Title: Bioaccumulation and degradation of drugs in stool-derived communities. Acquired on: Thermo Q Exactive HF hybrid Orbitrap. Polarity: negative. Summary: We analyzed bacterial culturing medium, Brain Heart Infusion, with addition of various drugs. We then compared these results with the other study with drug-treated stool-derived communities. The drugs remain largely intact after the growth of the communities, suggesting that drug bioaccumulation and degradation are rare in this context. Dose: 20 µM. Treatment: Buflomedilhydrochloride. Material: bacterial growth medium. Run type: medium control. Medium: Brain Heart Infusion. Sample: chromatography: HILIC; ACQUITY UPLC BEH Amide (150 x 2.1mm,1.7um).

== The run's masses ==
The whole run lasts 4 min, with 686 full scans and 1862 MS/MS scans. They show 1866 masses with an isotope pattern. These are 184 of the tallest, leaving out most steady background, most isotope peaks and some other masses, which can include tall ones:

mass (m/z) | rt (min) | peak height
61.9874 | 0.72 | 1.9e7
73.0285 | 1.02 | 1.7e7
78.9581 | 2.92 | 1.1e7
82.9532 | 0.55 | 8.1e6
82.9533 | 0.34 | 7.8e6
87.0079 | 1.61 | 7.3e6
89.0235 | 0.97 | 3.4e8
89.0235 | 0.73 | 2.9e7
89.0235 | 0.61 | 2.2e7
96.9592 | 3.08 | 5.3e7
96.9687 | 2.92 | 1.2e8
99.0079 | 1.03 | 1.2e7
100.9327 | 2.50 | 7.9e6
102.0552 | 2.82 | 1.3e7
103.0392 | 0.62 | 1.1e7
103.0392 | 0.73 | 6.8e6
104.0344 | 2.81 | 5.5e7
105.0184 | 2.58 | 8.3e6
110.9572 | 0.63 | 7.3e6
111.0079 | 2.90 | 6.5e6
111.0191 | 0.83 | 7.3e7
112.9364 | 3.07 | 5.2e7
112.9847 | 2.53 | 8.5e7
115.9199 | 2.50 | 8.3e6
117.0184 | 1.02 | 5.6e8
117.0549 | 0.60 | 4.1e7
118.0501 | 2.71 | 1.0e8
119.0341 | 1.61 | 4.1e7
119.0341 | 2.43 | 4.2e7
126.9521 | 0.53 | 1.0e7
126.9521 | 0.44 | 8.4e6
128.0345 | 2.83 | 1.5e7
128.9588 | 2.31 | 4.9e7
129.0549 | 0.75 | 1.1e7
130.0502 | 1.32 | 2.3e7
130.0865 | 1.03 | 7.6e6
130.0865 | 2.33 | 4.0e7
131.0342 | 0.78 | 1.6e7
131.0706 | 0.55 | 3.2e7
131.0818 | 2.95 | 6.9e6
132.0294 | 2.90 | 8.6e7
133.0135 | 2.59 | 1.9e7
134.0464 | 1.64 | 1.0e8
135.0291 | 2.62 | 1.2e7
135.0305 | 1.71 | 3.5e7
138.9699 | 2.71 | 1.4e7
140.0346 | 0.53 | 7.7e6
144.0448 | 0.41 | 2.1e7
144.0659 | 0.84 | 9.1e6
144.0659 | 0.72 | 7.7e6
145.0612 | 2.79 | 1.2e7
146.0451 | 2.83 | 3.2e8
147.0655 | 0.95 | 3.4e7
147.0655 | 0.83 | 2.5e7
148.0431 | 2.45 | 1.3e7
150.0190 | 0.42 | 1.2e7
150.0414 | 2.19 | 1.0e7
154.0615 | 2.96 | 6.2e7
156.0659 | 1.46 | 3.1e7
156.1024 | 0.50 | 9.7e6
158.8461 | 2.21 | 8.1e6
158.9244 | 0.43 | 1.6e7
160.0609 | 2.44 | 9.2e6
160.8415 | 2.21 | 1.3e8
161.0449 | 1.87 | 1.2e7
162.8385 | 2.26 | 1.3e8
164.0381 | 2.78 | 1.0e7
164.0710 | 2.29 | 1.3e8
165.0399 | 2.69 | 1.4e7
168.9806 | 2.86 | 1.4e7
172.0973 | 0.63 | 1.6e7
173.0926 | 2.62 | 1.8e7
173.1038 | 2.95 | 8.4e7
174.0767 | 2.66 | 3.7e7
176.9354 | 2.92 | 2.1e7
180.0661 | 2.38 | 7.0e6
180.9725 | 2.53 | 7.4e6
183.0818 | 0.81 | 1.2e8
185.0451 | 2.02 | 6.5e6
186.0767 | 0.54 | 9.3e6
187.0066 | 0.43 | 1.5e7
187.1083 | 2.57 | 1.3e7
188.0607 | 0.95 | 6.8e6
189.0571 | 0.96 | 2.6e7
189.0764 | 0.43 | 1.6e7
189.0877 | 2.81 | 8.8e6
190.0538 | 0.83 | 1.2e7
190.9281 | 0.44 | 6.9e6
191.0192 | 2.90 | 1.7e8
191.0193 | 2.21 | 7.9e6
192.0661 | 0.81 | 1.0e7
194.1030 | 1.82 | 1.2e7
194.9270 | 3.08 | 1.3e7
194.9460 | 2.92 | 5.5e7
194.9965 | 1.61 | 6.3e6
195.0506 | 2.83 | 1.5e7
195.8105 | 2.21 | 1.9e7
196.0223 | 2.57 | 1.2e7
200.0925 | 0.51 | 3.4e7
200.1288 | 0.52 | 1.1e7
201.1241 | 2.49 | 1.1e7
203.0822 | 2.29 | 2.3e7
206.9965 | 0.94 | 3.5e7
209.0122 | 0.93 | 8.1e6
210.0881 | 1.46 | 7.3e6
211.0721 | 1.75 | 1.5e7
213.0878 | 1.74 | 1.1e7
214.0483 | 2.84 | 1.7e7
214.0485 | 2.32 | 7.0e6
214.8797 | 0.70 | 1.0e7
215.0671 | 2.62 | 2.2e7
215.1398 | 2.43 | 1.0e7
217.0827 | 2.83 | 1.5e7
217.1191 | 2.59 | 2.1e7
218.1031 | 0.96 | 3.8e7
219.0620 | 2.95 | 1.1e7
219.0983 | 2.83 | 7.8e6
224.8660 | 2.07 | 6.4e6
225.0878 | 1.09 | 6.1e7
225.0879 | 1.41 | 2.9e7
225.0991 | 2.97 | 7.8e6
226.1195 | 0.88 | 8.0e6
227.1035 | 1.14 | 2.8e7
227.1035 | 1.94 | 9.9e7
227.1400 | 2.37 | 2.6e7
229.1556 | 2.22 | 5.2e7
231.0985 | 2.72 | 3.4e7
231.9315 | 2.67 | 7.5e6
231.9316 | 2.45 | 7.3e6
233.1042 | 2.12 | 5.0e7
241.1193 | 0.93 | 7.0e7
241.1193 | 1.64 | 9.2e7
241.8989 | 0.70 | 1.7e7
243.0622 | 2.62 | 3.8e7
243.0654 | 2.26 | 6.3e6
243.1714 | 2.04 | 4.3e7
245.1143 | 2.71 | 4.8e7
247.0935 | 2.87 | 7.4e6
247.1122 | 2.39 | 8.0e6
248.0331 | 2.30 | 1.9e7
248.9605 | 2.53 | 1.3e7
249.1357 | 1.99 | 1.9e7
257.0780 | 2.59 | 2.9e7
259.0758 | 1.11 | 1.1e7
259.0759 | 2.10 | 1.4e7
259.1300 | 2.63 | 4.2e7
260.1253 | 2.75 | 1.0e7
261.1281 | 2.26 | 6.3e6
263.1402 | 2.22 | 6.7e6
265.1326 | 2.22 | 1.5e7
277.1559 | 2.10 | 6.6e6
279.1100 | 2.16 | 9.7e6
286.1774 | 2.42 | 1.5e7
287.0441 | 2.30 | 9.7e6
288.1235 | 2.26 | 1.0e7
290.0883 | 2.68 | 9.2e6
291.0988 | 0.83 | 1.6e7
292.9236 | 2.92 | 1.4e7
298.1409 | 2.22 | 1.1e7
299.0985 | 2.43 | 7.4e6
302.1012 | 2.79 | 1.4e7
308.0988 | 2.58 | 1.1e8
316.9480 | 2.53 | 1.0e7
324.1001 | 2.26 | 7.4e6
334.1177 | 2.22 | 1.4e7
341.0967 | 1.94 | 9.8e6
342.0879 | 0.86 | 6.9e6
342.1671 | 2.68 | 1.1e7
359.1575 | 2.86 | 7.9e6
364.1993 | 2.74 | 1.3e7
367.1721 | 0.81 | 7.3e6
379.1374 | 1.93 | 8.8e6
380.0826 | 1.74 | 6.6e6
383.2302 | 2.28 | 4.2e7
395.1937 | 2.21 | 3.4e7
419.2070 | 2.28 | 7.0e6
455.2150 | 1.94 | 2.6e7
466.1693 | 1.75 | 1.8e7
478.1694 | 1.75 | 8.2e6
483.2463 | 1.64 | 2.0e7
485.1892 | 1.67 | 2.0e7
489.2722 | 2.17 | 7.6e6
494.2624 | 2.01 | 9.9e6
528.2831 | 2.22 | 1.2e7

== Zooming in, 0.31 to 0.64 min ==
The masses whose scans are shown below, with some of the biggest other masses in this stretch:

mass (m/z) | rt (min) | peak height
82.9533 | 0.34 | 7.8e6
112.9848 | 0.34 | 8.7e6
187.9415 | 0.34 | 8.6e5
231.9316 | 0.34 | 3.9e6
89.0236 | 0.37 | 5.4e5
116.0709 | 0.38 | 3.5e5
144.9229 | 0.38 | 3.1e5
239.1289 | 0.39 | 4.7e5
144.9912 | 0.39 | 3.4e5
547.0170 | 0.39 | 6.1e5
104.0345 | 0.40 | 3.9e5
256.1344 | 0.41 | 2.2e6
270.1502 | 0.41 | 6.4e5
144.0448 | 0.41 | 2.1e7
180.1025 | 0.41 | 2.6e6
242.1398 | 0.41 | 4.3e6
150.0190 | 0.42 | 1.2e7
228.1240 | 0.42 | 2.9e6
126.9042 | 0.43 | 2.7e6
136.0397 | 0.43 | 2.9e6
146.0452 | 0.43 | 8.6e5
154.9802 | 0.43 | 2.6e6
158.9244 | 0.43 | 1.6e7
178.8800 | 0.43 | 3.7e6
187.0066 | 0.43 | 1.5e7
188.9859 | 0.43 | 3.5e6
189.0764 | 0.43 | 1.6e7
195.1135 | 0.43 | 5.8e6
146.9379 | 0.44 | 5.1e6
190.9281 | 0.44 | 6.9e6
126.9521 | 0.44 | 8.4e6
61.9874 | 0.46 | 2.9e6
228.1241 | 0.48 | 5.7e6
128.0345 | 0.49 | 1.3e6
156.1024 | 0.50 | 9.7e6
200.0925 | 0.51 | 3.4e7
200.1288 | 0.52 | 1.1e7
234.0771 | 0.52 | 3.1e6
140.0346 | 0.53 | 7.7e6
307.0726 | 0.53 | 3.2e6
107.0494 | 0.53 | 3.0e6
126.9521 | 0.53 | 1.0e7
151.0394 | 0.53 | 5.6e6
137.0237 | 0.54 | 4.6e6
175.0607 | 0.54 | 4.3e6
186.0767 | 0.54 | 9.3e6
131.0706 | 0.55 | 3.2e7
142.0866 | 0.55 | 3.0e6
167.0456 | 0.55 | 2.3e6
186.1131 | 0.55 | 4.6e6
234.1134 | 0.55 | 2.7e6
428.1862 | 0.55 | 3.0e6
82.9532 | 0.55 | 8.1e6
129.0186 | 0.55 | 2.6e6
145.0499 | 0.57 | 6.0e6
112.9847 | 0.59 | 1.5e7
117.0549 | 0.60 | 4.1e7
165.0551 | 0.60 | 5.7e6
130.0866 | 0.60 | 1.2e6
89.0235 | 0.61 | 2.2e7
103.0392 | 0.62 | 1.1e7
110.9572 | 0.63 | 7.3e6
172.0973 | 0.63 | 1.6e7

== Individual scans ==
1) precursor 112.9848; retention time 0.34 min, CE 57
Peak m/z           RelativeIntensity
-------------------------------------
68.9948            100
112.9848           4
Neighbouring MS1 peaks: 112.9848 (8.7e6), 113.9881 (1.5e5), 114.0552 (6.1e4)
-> Likely Trifluoroacetic acid, O=C(O)C(F)(F)F (C2HF3O2, [M-H]-). Estimated probability 0.78. Likely class: Carboxylic acids and derivatives. A better scan would help confirm this.
Peak formulas, by exact mass:
112.9848 precursor
68.9948 CF3- loss of CO2
Ranked candidates for C2HF3O2 [M-H]-:
Trifluoroacetic acid, O=C(O)C(F)(F)F: 78%
something else: 22%

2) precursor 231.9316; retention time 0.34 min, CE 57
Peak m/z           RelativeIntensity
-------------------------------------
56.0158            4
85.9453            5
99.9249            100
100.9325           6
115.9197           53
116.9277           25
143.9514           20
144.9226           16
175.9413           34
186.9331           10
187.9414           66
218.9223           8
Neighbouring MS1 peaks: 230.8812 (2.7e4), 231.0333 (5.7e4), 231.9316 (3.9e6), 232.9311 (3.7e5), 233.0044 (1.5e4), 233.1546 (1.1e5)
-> Reads as inorganic or metal-containing ion. Estimated probability 0.80.

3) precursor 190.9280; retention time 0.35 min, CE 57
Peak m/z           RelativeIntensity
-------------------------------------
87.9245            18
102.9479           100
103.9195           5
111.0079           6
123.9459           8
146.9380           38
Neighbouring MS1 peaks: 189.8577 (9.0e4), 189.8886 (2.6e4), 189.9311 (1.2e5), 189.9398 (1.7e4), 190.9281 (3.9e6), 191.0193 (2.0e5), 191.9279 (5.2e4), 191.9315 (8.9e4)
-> Reads as inorganic or metal-containing ion. Estimated probability 0.80.

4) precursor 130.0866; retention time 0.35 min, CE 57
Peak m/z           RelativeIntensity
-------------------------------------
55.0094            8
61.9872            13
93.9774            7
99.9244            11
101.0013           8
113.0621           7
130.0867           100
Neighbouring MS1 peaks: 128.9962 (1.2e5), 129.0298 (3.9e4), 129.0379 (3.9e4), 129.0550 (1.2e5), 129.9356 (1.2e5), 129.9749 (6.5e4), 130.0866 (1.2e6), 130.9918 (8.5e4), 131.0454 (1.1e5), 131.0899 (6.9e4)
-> Ion formula probably C6H12NO2-.

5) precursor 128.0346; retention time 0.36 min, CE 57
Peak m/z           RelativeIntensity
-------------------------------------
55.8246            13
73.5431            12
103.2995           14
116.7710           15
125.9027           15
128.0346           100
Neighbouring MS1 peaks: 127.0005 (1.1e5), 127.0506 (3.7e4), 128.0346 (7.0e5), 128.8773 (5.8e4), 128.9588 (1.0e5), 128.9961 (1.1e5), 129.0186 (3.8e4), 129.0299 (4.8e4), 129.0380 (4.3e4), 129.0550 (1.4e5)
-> Composition C5H6NO3-; not identified further. A better scan would help confirm this.

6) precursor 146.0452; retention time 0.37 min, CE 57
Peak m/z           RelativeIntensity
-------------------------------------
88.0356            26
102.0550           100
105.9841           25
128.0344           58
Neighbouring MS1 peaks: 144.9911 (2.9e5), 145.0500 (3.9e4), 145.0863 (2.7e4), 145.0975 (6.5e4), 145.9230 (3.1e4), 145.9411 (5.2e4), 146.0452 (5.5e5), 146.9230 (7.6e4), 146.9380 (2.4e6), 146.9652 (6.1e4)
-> [M-H]- of C5H9NO4; best candidate, uncertain: glutamic acid, NC(CCC(=O)O)C(=O)O. Estimated probability 0.58.
Peak formulas, by exact mass:
128.0344 C5H6NO3- loss of H2O
102.0550 C4H8NO2- loss of CO2
Ranked candidates for C5H9NO4 [M-H]-:
glutamic acid, NC(CCC(=O)O)C(=O)O: 58%
3-Aminopentanedioic acid, NC(CC(=O)O)CC(=O)O: 4%
threo-beta-Methylaspartic acid, CC(C(=O)O)C(N)C(=O)O: 3%
something else: 35%

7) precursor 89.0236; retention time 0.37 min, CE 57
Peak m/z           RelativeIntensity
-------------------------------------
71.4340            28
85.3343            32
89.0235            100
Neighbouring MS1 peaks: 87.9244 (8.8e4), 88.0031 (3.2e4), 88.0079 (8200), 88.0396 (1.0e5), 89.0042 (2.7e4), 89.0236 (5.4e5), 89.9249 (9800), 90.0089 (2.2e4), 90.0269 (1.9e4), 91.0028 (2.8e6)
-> Ion formula probably C3H5O3-. May be an in-source fragment.

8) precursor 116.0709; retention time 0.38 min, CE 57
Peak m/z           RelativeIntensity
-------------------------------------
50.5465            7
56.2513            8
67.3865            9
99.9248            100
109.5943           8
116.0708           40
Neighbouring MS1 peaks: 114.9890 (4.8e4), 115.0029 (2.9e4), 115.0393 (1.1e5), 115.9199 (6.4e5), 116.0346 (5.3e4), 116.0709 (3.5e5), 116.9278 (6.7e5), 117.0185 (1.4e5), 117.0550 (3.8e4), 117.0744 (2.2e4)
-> Composition C5H10NO2-; not identified further. A better scan would help confirm this. The spectrum may be mixed.

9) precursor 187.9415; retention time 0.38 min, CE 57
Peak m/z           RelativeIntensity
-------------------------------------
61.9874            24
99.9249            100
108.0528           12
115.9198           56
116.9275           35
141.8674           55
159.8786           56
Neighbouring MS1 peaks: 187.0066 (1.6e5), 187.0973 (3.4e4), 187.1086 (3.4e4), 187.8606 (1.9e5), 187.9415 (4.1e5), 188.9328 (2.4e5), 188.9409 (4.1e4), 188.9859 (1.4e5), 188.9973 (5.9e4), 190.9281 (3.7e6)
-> Reads as inorganic or metal-containing ion. Estimated probability 0.80.

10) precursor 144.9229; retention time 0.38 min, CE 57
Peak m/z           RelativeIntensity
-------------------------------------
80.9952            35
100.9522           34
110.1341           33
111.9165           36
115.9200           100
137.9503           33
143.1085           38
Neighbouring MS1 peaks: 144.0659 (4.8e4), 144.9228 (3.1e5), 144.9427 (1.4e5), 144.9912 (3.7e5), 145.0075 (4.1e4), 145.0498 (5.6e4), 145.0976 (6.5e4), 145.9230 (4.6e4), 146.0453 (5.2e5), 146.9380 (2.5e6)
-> Reads as inorganic or metal-containing ion. A better scan would help confirm this. Estimated probability 0.76. The spectrum may be mixed.

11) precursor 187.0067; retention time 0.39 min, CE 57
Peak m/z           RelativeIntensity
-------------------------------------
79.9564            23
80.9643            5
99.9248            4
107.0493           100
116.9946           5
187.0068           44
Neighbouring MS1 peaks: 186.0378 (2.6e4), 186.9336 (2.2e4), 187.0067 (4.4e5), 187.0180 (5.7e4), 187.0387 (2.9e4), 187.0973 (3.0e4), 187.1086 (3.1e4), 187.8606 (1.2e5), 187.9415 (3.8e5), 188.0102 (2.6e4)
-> Putatively p-Cresol sulfate (C7H8O4S, [M-H]-): Cc1ccc(OS(=O)(=O)O)cc1. Compound class: Organic acids and derivatives / Organic sulfuric acids and derivatives.
Peak formulas, by exact mass:
187.0068 precursor
107.0493 C7H7O- (piece *Oc1ccc(C)cc1)
80.9643 HO3S-

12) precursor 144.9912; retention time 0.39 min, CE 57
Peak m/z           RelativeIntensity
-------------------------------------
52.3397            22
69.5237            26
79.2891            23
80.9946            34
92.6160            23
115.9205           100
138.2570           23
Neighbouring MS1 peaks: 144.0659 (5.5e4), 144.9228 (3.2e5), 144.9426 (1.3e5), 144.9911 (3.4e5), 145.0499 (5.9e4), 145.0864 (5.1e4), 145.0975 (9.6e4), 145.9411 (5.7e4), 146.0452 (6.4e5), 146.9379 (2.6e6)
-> Ion formula probably C3HF4O2-. Some main peaks are unassigned, so the spectrum may be mixed. The spectrum may be mixed.

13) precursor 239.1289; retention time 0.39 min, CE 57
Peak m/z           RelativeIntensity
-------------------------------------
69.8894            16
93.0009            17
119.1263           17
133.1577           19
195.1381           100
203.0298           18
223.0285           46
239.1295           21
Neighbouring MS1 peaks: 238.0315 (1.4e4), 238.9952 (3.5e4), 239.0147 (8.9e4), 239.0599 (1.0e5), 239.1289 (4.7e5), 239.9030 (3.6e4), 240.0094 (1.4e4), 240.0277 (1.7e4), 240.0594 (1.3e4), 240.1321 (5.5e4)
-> Ion formula probably C13H19O4-. Some main peaks are unassigned, so the spectrum may be mixed.

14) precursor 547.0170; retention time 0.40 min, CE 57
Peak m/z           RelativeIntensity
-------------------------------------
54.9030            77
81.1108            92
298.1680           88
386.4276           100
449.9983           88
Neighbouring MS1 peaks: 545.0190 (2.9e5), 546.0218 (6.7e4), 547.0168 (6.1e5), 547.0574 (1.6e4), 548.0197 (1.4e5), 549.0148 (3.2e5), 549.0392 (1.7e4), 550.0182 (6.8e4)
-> Ion formula probably C20H19O14S2-. This ion alone may not settle the call. Some main peaks are unassigned, so the spectrum may be mixed.

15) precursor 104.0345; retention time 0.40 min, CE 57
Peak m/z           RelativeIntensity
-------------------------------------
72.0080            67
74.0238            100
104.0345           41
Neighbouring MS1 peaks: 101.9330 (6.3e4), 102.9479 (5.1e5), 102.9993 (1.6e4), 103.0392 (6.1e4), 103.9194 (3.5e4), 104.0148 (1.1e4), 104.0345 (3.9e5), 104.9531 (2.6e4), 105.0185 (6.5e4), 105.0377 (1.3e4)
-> [M-H]- of C3H7NO3; best candidate, uncertain: SERINE, NC(CO)C(=O)O. A better scan would help confirm this. Estimated probability 0.69.
Peak formulas, by exact mass:
104.0345 precursor
74.0238 C2H4NO2- loss of CH2O
72.0080 C2H2NO2- loss of CH4O
Ranked candidates for C3H7NO3 [M-H]-:
SERINE, NC(CO)C(=O)O: 69%
2,3-dihydroxypropanamide, NC(=O)C(O)CO: 8%
something else: 23%

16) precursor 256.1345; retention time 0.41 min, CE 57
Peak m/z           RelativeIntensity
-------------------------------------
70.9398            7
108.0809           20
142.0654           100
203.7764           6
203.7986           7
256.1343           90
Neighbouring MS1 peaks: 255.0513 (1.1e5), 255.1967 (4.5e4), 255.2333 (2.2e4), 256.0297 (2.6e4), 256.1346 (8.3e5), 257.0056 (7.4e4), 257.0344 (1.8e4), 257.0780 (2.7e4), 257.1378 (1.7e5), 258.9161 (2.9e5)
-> Ion formula probably C16H18NO2-. Estimated probability 0.62.
Peak formulas, by exact mass:
256.1343 precursor
142.0654 C10H8N-
108.0809 C7H10N-

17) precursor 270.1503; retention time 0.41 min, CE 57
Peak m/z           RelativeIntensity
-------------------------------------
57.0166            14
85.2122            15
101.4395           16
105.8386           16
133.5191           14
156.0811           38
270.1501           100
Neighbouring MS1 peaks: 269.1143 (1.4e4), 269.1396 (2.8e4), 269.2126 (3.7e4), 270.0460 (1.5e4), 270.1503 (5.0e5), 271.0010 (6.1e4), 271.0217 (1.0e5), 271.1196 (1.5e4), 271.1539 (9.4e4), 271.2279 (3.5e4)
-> Ion formula probably C17H20NO2-. A better scan would help confirm this.

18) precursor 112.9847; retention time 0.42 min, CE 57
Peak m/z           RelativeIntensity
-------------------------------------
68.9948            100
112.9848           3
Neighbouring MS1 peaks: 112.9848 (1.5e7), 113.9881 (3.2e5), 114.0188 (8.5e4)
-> Likely Trifluoroacetic acid, O=C(O)C(F)(F)F (C2HF3O2, [M-H]-). Estimated probability 0.77. Likely class: Carboxylic acids and derivatives. A better scan would help confirm this.
Peak formulas, by exact mass:
112.9848 precursor
68.9948 CF3- loss of CO2
Ranked candidates for C2HF3O2 [M-H]-:
Trifluoroacetic acid, O=C(O)C(F)(F)F: 77%
something else: 23%

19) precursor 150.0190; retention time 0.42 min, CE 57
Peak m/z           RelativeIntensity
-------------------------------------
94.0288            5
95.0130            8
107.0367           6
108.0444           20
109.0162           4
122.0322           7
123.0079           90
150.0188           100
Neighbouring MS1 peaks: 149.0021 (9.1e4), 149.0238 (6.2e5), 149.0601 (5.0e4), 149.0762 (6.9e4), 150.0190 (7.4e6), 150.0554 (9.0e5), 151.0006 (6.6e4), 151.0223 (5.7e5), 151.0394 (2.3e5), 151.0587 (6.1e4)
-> Ion formula probably C7H4NO3-. Estimated probability 0.52.
Peak formulas, by exact mass:
150.0188 precursor
95.0130 C5H3O2- loss of C2HNO
94.0288 C5H4NO- loss of C2O2
Ranked candidates for C7H5NO3 [M-H]-:
N-(3,6-dioxocyclohexa-1,4-dien-1-yl)formamide, O=CNC1=CC(=O)C=CC1=O: 7%
1,3-benzoxazole-4,7-diol, Oc1ccc(O)c2ocnc12: 6%
O=CNC1=CC(=O)C(=O)C=C1 (in silico): 5%
1,3-benzoxazole-6,7-diol, Oc1ccc2ncoc2c1O: 3%
something else: 79%

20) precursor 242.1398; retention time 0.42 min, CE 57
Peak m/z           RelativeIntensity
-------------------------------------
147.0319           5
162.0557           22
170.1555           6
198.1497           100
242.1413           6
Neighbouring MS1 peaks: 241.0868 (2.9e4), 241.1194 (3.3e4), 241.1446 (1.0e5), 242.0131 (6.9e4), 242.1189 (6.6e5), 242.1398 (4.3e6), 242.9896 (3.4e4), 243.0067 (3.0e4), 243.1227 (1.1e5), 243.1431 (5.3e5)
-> Ion formula probably C12H20NO4-. Estimated probability 0.56.
Peak formulas, by exact mass:
198.1497 C11H20NO2- loss of CO2
162.0557 C9H8NO2-

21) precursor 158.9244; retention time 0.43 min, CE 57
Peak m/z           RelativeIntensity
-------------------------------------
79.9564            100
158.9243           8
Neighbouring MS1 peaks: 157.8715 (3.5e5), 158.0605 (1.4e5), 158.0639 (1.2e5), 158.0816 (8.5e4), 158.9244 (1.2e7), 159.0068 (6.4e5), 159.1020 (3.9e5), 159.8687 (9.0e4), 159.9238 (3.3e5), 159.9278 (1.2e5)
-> Likely (sulfodisulfanyl)methane, CSSS(=O)(=O)O (CH4O3S3, [M-H]-). A better scan would help confirm this. Estimated probability 0.73.
Ranked candidates for CH4O3S3 [M-H]-:
(sulfodisulfanyl)methane, CSSS(=O)(=O)O: 73%
something else: 27%

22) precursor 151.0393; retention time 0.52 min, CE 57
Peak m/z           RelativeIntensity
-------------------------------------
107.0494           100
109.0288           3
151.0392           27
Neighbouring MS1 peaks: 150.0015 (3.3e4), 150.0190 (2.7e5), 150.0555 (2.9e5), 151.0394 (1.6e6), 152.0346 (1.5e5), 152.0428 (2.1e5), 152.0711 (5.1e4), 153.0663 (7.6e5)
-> Ion C8H7O3-, likely [M-H]- of C8H8O3; structure open. Estimated probability 0.99.
Peak formulas, by exact mass:
151.0392 precursor
107.0494 C7H7O- loss of CO2
Ranked candidates for C8H8O3 [M-H]-:
4-hydroxyphenylacetic acid, O=C(O)Cc1ccc(O)cc1: 19%
Mandelic acid, O=C(O)C(O)c1ccccc1: 3%
something else: 78%

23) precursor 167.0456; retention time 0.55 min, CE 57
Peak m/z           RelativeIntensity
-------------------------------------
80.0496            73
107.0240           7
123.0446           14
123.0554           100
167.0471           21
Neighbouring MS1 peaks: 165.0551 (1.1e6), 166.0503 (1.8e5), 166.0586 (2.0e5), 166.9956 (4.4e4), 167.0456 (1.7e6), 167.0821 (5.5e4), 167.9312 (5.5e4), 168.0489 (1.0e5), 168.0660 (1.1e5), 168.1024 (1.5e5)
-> Ion C7H7N2O3-, likely [M-H]- of C7H8N2O3; structure open. Estimated probability 0.98.
Peak formulas, by exact mass:
123.0554 C6H7N2O- loss of CO2
107.0240 C5H3N2O- loss of C2H4O2
80.0496 C5H6N- loss of C2HNO3

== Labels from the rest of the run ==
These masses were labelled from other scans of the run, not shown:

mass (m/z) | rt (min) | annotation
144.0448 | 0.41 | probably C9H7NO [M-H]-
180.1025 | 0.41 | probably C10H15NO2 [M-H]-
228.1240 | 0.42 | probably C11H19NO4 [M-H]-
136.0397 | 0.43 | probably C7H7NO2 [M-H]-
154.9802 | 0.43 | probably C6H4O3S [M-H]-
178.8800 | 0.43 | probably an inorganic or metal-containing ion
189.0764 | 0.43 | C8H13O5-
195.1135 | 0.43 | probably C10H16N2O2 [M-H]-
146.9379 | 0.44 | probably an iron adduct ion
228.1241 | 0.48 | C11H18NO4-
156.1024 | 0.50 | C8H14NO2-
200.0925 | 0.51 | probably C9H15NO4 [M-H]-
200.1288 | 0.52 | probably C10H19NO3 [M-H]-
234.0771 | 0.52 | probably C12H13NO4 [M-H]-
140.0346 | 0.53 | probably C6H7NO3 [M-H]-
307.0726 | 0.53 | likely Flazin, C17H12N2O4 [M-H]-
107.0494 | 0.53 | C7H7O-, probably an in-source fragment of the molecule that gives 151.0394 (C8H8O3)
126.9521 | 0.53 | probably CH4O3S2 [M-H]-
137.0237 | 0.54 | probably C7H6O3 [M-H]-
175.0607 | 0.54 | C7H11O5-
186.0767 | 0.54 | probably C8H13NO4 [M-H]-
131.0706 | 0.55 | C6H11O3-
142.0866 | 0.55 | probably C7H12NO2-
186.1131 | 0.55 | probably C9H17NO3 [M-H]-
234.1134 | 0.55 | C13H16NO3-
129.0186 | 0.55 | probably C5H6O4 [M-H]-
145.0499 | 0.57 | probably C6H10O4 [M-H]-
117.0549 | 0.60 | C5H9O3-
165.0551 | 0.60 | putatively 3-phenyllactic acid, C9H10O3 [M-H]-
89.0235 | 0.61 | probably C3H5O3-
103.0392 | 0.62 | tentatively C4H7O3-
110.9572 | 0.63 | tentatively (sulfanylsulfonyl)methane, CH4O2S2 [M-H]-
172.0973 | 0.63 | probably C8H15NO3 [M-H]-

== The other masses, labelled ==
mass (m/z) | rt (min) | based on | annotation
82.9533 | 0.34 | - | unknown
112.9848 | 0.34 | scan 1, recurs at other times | likely Trifluoroacetic acid, C2HF3O2 [M-H]-, usually a lab contaminant (perhaps background, or a peak's tail)
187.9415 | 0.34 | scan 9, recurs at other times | probably an inorganic or metal-containing ion (perhaps background, or a peak's tail)
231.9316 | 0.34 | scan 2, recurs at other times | probably an inorganic or metal-containing ion (perhaps background, or a peak's tail)
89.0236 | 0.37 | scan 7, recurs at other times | tentatively C3H5O3- (perhaps background, or a peak's tail)
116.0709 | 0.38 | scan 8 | probably C5H10NO2- (the spectrum may be mixed)
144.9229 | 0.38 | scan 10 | probably an inorganic or metal-containing ion
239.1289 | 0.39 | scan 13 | tentatively C13H19O4- (the spectrum may be mixed)
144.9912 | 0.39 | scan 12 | tentatively C3HF4O2- (the spectrum may be mixed)
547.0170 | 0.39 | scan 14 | tentatively C20H19O14S2- (the spectrum may be mixed)
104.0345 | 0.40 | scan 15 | tentatively SERINE, C3H7NO3 [M-H]-
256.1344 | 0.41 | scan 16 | tentatively C16H18NO2-
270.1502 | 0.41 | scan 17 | tentatively C17H20NO2-
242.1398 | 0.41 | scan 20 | tentatively C12H20NO4-
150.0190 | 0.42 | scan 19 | tentatively C7H4NO3-
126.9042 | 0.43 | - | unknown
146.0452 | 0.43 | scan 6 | tentatively glutamic acid, C5H9NO4 [M-H]-
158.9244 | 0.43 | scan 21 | likely (sulfodisulfanyl)methane, CH4O3S3 [M-H]-
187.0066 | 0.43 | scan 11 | putatively p-Cresol sulfate, C7H8O4S [M-H]-
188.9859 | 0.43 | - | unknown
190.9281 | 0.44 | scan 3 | probably an inorganic or metal-containing ion
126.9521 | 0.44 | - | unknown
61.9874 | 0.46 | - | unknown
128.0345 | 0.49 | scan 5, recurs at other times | probably C5H6NO3- (perhaps background, or a peak's tail)
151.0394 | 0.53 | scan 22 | probably C8H8O3 [M-H]-
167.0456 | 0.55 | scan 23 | probably C7H8N2O3 [M-H]-
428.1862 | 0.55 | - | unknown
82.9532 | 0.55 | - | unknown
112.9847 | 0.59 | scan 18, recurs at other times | likely Trifluoroacetic acid, C2HF3O2 [M-H]-, usually a lab contaminant (perhaps background, or a peak's tail)
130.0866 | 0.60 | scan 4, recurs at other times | tentatively C6H12NO2- (perhaps background, or a peak's tail)

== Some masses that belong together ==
- At 0.53 min, 2 masses probably come from one molecule, C8H8O3: 151.0394 [M-H]- and 107.0494 fragment.